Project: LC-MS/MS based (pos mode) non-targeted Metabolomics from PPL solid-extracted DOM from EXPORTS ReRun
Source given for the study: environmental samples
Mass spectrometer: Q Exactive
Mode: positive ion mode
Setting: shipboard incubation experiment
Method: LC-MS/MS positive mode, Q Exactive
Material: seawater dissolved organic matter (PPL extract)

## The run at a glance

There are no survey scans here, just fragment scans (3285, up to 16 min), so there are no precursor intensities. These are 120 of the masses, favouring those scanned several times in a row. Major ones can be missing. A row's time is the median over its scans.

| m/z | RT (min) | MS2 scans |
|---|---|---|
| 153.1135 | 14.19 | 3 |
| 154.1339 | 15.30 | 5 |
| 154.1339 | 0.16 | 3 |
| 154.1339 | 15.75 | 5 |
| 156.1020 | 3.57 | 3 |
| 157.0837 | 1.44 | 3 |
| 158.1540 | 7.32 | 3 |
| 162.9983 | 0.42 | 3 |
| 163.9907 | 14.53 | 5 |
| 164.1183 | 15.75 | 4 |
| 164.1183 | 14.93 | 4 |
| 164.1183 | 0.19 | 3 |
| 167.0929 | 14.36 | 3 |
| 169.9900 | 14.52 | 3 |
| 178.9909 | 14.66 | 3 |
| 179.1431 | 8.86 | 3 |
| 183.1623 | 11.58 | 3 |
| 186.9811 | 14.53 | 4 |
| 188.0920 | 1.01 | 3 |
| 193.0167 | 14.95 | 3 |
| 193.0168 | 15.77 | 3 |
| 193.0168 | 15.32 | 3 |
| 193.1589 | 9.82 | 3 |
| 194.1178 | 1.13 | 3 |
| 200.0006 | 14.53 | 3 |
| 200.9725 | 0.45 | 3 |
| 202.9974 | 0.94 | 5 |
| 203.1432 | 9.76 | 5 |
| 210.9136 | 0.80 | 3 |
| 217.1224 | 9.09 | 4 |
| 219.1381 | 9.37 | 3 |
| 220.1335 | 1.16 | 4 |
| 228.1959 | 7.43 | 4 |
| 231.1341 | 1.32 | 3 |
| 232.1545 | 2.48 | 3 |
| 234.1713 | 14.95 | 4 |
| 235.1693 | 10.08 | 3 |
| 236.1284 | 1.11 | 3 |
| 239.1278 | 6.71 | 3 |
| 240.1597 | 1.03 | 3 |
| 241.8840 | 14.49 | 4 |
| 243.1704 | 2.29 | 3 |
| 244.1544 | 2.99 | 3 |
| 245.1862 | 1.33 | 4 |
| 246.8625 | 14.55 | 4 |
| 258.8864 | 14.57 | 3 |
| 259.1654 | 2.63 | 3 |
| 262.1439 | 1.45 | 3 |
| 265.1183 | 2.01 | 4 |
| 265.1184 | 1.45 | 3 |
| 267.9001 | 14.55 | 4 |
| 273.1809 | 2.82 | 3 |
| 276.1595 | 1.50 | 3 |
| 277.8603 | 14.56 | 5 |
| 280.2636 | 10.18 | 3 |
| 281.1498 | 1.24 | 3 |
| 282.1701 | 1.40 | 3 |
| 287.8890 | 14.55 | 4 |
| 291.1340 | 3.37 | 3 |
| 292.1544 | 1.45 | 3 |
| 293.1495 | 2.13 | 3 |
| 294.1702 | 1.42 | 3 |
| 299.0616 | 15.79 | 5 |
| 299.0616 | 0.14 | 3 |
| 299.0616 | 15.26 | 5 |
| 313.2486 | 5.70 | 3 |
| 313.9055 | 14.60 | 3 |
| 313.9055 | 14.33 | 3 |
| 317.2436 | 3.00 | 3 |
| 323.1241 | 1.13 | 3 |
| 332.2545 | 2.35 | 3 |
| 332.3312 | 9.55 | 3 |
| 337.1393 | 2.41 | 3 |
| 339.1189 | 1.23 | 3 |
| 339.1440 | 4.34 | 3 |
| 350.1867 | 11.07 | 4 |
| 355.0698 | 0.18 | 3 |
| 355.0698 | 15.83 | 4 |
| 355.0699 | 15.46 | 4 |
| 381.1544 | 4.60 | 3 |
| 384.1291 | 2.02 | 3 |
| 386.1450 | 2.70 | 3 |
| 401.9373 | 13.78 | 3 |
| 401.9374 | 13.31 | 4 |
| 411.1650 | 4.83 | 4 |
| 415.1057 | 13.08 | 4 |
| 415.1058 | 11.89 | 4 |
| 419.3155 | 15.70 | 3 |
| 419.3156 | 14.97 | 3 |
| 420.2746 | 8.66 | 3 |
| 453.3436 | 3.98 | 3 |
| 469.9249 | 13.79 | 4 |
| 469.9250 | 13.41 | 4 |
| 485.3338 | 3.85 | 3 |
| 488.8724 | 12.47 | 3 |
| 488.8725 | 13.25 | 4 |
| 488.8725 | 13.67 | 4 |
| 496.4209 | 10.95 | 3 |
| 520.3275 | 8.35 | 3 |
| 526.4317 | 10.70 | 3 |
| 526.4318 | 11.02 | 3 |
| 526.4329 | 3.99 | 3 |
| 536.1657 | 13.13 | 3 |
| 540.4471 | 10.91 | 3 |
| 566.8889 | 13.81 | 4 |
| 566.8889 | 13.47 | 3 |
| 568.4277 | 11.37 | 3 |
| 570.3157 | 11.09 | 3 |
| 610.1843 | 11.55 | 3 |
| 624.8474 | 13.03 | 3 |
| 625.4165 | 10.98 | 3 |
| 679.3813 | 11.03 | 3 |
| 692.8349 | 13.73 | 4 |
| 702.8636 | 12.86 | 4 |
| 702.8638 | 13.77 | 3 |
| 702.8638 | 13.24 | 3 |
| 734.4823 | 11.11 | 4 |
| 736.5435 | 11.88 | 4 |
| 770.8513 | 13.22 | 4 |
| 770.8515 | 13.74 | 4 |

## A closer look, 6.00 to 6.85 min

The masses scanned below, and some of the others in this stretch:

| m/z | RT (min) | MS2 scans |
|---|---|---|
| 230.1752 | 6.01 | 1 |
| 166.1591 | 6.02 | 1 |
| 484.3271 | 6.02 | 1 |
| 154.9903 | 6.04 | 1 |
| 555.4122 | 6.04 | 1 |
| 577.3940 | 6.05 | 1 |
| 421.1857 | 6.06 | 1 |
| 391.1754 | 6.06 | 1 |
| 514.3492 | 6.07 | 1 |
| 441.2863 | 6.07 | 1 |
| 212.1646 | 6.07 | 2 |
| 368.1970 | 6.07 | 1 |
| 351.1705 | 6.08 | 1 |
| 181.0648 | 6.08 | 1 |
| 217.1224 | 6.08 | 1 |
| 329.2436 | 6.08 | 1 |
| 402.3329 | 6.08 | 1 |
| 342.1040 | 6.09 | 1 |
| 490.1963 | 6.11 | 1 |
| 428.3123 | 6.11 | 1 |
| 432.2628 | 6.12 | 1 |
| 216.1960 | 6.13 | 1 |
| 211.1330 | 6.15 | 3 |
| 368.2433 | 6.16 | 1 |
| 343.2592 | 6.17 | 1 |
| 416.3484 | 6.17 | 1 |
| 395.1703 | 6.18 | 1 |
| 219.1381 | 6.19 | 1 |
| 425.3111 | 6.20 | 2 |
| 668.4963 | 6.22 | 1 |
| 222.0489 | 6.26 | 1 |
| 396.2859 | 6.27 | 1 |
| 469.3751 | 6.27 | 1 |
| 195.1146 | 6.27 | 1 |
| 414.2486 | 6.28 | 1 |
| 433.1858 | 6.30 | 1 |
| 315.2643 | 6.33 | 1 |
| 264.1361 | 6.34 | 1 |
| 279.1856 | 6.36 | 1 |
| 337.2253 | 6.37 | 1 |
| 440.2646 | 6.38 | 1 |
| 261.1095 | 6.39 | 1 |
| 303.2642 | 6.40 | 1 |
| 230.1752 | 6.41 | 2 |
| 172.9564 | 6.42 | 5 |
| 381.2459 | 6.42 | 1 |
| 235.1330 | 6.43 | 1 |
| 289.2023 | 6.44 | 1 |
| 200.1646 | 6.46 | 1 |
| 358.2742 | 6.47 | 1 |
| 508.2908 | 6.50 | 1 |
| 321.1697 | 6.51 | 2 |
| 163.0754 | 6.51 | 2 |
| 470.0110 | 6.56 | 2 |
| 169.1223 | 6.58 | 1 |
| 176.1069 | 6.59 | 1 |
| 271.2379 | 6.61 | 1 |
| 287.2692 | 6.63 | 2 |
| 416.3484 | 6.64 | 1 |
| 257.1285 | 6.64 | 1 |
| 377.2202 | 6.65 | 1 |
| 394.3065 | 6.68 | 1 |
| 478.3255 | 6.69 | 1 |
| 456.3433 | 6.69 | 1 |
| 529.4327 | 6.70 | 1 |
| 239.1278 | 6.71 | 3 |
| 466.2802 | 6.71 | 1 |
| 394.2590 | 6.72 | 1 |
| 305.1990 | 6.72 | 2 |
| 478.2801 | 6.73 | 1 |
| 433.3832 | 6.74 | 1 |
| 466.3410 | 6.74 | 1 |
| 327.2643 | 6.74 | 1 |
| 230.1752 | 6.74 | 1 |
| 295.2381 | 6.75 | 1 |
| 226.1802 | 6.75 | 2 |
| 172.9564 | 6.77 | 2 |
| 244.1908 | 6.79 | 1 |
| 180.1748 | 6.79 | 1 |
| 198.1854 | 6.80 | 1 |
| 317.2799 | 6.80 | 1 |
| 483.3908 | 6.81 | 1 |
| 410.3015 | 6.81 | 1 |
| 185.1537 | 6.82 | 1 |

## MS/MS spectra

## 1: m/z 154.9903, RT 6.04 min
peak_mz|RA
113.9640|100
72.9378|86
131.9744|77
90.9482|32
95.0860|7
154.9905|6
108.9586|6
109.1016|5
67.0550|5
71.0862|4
Reads as inorganic or metal-containing ion. Estimated probability 0.80.

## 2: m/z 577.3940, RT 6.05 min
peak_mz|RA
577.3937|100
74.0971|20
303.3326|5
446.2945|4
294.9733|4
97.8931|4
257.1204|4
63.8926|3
C29H54N4NaO6+; most likely C29H54N4O6 as [M+Na]+. No structure assigned. Another ion of the same compound would help confirm this. Estimated probability 0.92.
Assigned peaks:
  74.0971 C4H12N+
  257.1204 C19H15N+•
  577.3937 C29H54N4NaO6+ (precursor)

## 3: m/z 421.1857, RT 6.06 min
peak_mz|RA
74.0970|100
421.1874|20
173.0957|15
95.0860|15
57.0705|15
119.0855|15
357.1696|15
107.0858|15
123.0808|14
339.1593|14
Best ion formula, uncertain: C22H29O8+. Estimated probability 0.79.
Assigned peaks:
  57.0705 C4H9+
  95.0860 C7H11+
  107.0858 C8H11+
  119.0855 C9H11+
  123.0808 C8H11O+
  173.0957 C12H13O+
  339.1593 C21H23O4+
  357.1696 C21H25O5+ (loss of CH2O2 + H2O)
  421.1874 C22H29O8+ (precursor)

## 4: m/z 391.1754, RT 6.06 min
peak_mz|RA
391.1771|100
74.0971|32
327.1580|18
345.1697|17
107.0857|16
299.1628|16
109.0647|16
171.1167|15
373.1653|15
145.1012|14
Composition C21H27O7+; not identified further. Estimated probability 0.92.
Assigned peaks:
  107.0857 C8H11+
  109.0647 C7H9O+
  145.1012 C11H13+
  171.1167 C13H15+
  345.1697 C20H25O5+ (loss of CH2O2)
  373.1653 C21H25O6+ (loss of H2O)
  391.1771 C21H27O7+ (precursor)

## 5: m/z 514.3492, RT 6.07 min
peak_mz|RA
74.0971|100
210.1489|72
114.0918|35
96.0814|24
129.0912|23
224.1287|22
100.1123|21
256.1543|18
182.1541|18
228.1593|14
[M+H]+ of C26H47N3O7; a weak lead is COC(=O)CCCCCNC(=O)CCCCCNC(=O)CCCCCNC(=O)CCCCC(=O)OC or something close to it. Estimated probability 0.52. Likely class: Fatty Acyls.
Assigned peaks:
  74.0971 C4H12N+
  96.0814 C6H10N+
  100.1123 C6H14N+
  114.0918 C6H12NO+
  129.0912 C7H13O2+
  182.1541 C11H20NO+
  210.1489 C12H20NO2+
  224.1287 C12H18NO3+
  228.1593 C12H22NO3+
  256.1543 C13H22NO4+
Candidates for C26H47N3O7 [M+H]+, with the chance of each:
  COC(=O)CCCCCNC(=O)CCCCCNC(=O)CCCCCNC(=O)CCCCC(=O)OC, p=35%
  other, p=65%

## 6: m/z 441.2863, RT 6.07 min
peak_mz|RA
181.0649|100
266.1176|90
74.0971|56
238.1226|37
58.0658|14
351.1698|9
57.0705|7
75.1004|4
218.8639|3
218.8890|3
Formula candidates: C25H37N4O3+, score 0.44. Fragments with one fitting formula: 74.0971 C4H12N+, 57.0705 C4H9+.

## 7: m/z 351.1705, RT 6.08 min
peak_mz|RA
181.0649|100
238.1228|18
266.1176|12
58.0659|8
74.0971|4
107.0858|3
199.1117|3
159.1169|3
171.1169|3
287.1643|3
Best ion formula, uncertain: C21H23N2O3+. Estimated probability 0.80.
Assigned peaks:
  58.0659 C3H8N+
  74.0971 C4H12N+
  181.0649 C13H9O+ (loss of C8H14N2O2)
  238.1228 C16H16NO+ (loss of C5H7NO2)
  266.1176 C17H16NO2+ (loss of C4H7NO)

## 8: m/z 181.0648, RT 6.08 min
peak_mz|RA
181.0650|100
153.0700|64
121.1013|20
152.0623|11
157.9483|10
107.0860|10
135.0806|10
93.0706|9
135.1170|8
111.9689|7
Best ion formula, uncertain: C13H9O+. A better scan would help confirm this.

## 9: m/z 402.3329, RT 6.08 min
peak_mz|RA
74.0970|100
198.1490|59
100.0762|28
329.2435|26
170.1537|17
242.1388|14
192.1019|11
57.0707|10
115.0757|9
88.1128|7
Formula candidates: C21H44N3O4+, score 0.17. Fragments with one fitting formula: 115.0757 C6H11O2+, 100.0762 C5H10NO+, 74.0970 C4H12N+.

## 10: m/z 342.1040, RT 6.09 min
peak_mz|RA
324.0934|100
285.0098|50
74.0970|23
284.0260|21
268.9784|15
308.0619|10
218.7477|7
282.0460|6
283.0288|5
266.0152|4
Precursor loses H2O to 324.0934. Fragments with one fitting formula: 74.0970 C4H12N+.

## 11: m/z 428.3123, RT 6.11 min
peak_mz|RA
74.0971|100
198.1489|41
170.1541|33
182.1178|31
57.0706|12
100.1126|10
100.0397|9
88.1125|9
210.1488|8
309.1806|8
Formula candidates: C22H42N3O5+, score 0.41. Fragments with one fitting formula: 170.1541 C10H20NO+, 100.1126 C6H14N+, 100.0397 C4H6NO2+, 88.1125 C5H14N+, 74.0971 C4H12N+.

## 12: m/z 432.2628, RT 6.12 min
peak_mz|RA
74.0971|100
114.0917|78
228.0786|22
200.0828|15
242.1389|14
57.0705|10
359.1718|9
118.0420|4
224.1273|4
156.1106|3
Fragments with one fitting formula: 114.0917 C6H12NO+, 74.0971 C4H12N+.

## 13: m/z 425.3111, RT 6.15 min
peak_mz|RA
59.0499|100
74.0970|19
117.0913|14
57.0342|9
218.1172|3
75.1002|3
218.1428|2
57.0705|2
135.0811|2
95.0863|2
[M+H]+ of C21H44O8; a weak lead is CC(O)COCC(C)OCC(C)OCC(C)OCC(C)OCC(C)OCC(C)O or something close to it. Estimated probability 0.52.
Assigned peaks:
  57.0342 C3H5O+
  59.0499 C3H7O+
  117.0913 C6H13O2+

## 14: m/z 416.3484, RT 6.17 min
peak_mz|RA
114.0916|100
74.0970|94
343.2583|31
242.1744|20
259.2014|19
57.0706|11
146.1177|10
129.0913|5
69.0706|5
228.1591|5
Fragments with one fitting formula: 146.1177 C7H16NO2+, 129.0913 C7H13O2+, 114.0916 C6H12NO+, 74.0970 C4H12N+.

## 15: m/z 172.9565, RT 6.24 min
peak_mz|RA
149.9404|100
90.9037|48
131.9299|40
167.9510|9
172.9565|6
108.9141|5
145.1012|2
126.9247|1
Reads as inorganic or metal-containing ion. Estimated probability 0.80.

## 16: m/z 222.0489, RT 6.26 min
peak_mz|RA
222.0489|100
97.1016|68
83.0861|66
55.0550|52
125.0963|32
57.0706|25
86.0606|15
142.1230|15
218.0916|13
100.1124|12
Best ion formula, uncertain: C8H17BrNO+. Estimated probability 0.65.
Assigned peaks:
  55.0550 C4H7+ (loss of C4H10BrNO)
  57.0706 C4H9+ (loss of C4H8BrNO)
  83.0861 C6H11+ (loss of C2H6BrNO)
  86.0606 C4H8NO+ (loss of C4H9Br)
  97.1016 C7H13+ (loss of CH4BrNO)
  100.1124 C6H14N+ (loss of C2H3BrO)
  142.1230 C8H16NO+ (loss of HBr)
  222.0489 C8H17BrNO+ (precursor)
Candidates for C8H16BrNO [M+H]+, with the chance of each:
  CCCCCC(Br)CC(N)=O (in silico), p=6%
  8-bromooctanamide, NC(=O)CCCCCCCBr, p=4%
  other, p=90%

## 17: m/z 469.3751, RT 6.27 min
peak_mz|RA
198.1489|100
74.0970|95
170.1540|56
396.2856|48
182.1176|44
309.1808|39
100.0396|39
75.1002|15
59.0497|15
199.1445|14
Formula candidates: C25H49N4O4+, score 0.35. Fragments with one fitting formula: 170.1540 C10H20NO+, 100.0396 C4H6NO2+, 74.0970 C4H12N+, 59.0497 C3H7O+.

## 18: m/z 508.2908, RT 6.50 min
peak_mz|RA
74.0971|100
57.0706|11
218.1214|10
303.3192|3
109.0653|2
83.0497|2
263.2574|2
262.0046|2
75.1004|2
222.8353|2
Best ion formula, uncertain: C27H42NO8+. A better scan would help confirm this. Estimated probability 0.87.
Assigned peaks:
  57.0706 C4H9+
  74.0971 C4H12N+

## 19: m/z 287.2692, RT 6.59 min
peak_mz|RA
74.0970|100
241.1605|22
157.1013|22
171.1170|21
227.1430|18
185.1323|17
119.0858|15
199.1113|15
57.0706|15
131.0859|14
Composition C16H35N2O2+; not identified further. A better scan would help confirm this.

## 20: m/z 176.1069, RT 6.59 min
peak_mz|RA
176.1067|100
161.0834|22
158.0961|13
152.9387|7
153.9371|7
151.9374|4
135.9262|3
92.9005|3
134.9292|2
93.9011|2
C11H14NO+; most likely C11H13NO as [M+H]+. No structure assigned. Estimated probability 0.82.
Assigned peaks:
  158.0961 C11H12N+ (loss of H2O)
  161.0834 C10H11NO+•
  176.1067 C11H14NO+ (precursor)
Candidates for C11H13NO [M+H]+, with the chance of each:
  P-Dimethylaminocinnamaldehyde, CN(C)c1ccc(C=CC=O)cc1, p=24%
  2,4,7-trimethyl-1H-indol-6-ol, Cc1cc2c(C)cc(O)c(C)c2[nH]1, p=4%
  other, p=72%

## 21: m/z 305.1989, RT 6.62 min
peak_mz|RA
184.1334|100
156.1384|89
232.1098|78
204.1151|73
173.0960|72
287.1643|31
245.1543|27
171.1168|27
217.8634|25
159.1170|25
Fragments with one fitting formula: 171.1168 C13H15+, 159.1170 C12H15+, 156.1384 C9H18NO+.

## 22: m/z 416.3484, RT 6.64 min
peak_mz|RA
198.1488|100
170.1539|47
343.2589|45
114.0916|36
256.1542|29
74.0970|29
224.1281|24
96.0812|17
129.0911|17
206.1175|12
Fragments with one fitting formula: 129.0911 C7H13O2+, 114.0916 C6H12NO+, 96.0812 C6H10N+, 74.0970 C4H12N+.

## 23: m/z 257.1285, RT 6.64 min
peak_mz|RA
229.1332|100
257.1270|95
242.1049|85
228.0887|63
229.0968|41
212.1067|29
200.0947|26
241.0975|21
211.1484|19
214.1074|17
Precursor loses CO to 229.1332, C2H4 to 229.0968, CH3NO to 212.1067.

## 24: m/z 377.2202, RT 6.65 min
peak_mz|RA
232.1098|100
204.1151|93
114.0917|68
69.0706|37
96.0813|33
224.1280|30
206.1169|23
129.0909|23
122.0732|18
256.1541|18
Fragments with one fitting formula: 114.0917 C6H12NO+, 96.0813 C6H10N+.

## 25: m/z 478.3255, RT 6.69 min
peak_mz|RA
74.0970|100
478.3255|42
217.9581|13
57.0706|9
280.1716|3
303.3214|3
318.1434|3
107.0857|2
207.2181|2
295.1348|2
C24H45N3NaO5+; most likely C24H45N3O5 as [M+Na]+. No structure assigned. Another ion of the same compound would help confirm this. Estimated probability 0.84.
Assigned peaks:
  57.0706 C4H9+
  74.0970 C4H12N+
  478.3255 C24H45N3NaO5+ (precursor)

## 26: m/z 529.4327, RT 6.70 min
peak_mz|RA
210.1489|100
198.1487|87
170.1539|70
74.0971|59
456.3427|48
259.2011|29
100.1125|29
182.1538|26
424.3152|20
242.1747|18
Fragments with one fitting formula: 100.1125 C6H14N+, 74.0971 C4H12N+.

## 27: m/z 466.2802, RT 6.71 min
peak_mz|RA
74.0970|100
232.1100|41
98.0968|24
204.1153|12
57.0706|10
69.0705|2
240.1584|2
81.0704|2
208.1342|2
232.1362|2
Fragments with one fitting formula: 98.0968 C6H12N+, 74.0970 C4H12N+.

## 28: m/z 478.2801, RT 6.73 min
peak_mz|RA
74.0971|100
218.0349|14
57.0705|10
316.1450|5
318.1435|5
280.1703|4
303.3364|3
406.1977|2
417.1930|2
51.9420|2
Fragments with one fitting formula: 74.0971 C4H12N+, 57.0705 C4H9+.

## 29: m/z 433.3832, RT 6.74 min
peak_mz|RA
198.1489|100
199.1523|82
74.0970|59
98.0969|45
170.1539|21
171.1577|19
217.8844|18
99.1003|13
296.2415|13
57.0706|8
Fragments with one fitting formula: 170.1539 C10H20NO+, 98.0969 C6H12N+, 74.0970 C4H12N+.

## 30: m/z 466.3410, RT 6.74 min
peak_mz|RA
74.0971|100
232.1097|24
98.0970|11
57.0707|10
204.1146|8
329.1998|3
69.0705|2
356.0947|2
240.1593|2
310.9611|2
Fragments with one fitting formula: 98.0970 C6H12N+, 74.0971 C4H12N+.

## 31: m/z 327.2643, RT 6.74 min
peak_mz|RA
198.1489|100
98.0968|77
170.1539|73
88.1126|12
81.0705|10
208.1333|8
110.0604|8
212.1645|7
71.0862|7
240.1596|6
C18H35N2O3+; most likely C18H34N2O3 as [M+H]+. No structure assigned. Estimated probability 0.89.
Assigned peaks:
  71.0862 C5H11+
  81.0705 C6H9+
  88.1126 C5H14N+
  98.0968 C6H12N+
  110.0604 C6H8NO+
  170.1539 C10H20NO+ (loss of C8H15NO2)
  198.1489 C11H20NO2+ (loss of C7H15NO)
  212.1645 C12H22NO2+ (loss of C6H13NO)
  240.1596 C13H22NO3+ (loss of C5H13N)

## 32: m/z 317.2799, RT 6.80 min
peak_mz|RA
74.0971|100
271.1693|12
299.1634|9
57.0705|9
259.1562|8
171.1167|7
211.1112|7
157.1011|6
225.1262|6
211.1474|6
Formula candidates: C17H37N2O3+, score 0.40. Fragments with one fitting formula: 74.0971 C4H12N+, 57.0705 C4H9+.

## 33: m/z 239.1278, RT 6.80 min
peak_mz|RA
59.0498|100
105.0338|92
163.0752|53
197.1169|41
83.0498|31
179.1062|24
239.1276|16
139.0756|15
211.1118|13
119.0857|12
C13H19O4+; most likely C13H18O4 as [M+H]+. No structure assigned. Estimated probability 0.80.
Assigned peaks:
  59.0498 C3H7O+ (loss of C10H12O3)
  83.0498 C5H7O+ (loss of C8H12O3)
  105.0338 C7H5O+ (loss of C6H14O3)
  119.0857 C9H11+ (loss of C4H8O4)
  139.0756 C8H11O2+ (loss of C5H8O2)
  163.0752 C10H11O2+ (loss of C3H8O2)
  179.1062 C11H15O2+ (loss of C2H4O2)
  197.1169 C11H17O3+ (loss of C2H2O)
  239.1276 C13H19O4+ (precursor)

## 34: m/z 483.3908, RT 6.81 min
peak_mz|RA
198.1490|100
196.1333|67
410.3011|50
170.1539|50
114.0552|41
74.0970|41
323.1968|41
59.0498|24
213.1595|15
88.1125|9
Fragments with one fitting formula: 114.0552 C5H8NO2+, 88.1125 C5H14N+, 74.0970 C4H12N+.

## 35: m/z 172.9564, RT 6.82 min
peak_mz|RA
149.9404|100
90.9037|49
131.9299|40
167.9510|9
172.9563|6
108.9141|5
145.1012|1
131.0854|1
Reads as inorganic or metal-containing ion. Estimated probability 0.80.

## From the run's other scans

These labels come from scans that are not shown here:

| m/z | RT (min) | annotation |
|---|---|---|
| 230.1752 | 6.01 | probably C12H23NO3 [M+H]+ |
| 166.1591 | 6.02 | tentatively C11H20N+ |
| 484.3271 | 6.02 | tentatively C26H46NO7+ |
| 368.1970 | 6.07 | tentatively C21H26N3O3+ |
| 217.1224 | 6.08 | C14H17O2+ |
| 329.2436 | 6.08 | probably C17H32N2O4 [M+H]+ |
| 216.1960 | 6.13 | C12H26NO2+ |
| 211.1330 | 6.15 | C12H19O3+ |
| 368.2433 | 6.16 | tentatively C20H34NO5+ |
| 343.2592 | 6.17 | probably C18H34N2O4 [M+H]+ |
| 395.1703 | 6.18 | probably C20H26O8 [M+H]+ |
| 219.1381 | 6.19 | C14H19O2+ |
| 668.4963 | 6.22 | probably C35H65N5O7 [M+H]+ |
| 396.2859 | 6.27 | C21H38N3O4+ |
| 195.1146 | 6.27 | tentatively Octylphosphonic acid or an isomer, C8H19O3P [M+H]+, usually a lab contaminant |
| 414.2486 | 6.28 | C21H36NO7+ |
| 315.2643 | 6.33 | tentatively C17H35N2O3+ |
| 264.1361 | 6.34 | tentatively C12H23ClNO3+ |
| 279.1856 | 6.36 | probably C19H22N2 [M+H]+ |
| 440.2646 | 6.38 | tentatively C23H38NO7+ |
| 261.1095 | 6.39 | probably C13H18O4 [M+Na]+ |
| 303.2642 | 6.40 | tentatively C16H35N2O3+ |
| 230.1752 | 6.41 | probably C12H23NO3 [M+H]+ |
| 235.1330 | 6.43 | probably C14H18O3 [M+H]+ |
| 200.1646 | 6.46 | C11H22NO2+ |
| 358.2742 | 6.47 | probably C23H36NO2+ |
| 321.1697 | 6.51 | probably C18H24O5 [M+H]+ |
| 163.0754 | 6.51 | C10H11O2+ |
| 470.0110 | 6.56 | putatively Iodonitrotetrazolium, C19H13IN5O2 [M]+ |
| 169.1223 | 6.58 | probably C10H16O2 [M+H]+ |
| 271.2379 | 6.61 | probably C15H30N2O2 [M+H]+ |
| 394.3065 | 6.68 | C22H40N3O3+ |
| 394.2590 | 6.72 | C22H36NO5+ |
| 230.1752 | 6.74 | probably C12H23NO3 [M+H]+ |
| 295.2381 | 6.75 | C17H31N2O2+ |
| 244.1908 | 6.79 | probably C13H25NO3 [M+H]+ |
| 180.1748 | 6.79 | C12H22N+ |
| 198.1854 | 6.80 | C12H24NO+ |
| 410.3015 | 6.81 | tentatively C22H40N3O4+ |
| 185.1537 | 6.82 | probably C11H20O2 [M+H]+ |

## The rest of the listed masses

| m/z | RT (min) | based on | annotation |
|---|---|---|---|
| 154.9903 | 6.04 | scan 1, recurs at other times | probably an inorganic or metal-containing ion (perhaps background, or a peak's tail) |
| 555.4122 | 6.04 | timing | probably [M+H]+ of the molecule that gives 577.3940 (C29H54N4O6) |
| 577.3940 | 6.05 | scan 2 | probably C29H54N4O6 [M+Na]+ |
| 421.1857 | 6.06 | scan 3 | tentatively C22H29O8+ |
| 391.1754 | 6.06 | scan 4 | C21H27O7+ |
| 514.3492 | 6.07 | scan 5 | tentatively COC(=O)CCCCCNC(=O)CCCCCNC(=O)CCCCCNC(=O)CCCCC(=O)OC or an isomer, C26H47N3O7 [M+H]+, usually a lab contaminant |
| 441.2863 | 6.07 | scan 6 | not assigned |
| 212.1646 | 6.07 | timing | probably [M+H-H2O]+ of the molecule that gives 230.1752 (C12H23NO3) |
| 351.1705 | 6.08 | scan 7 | tentatively C21H23N2O3+ |
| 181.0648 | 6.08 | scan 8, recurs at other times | tentatively C13H9O+ (perhaps background, or a peak's tail) |
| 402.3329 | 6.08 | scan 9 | not assigned |
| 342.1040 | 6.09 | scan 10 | not assigned |
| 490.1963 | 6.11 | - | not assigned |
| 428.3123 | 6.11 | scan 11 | not assigned |
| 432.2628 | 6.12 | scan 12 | not assigned |
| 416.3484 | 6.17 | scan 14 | not assigned |
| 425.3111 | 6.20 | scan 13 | tentatively CC(O)COCC(C)OCC(C)OCC(C)OCC(C)OCC(C)OCC(C)O or an isomer, C21H44O8 [M+H]+, usually a lab contaminant |
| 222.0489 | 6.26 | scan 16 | tentatively C8H17BrNO+ |
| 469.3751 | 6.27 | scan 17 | not assigned |
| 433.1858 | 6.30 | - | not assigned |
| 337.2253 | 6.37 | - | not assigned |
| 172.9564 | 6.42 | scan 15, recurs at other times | probably an inorganic or metal-containing ion (perhaps background, or a peak's tail) |
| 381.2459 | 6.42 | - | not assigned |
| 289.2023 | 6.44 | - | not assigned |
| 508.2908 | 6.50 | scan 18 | tentatively C27H42NO8+ |
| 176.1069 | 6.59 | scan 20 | probably C11H13NO [M+H]+ |
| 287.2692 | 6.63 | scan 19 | probably C16H35N2O2+ |
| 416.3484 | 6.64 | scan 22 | not assigned |
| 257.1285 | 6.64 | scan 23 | not assigned |
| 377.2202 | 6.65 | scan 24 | not assigned |
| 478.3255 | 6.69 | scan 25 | probably C24H45N3O5 [M+Na]+ |
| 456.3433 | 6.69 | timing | probably [M+H]+ of the molecule that gives 478.3255 (C24H45N3O5) |
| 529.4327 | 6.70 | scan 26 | not assigned |
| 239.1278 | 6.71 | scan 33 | probably C13H18O4 [M+H]+ |
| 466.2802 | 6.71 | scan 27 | not assigned |
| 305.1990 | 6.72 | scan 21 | not assigned |
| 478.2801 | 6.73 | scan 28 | not assigned |
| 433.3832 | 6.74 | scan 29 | not assigned |
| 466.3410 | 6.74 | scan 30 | not assigned |
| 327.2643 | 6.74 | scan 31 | probably C18H34N2O3 [M+H]+ |
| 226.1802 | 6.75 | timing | probably [M+H-H2O]+ of the molecule that gives 244.1908 (C13H25NO3) |
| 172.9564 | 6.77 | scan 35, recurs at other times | probably an inorganic or metal-containing ion (perhaps background, or a peak's tail) |
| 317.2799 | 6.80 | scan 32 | not assigned |
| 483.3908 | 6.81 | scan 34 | not assigned |

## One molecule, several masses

- At 6.01 min, 2 masses probably come from one molecule, C12H23NO3: 230.1752 [M+H]+ and 212.1646 [M+H-H2O]+.
- At 6.05 min, 2 masses probably come from one molecule, C29H54N4O6: 577.3940 [M+Na]+ and 555.4122 [M+H]+.
- At 6.69 min, 2 masses probably come from one molecule, C24H45N3O5: 478.3255 [M+Na]+ and 456.3433 [M+H]+.
- At 6.79 min, 2 masses probably come from one molecule, C13H25NO3: 244.1908 [M+H]+ and 226.1802 [M+H-H2O]+.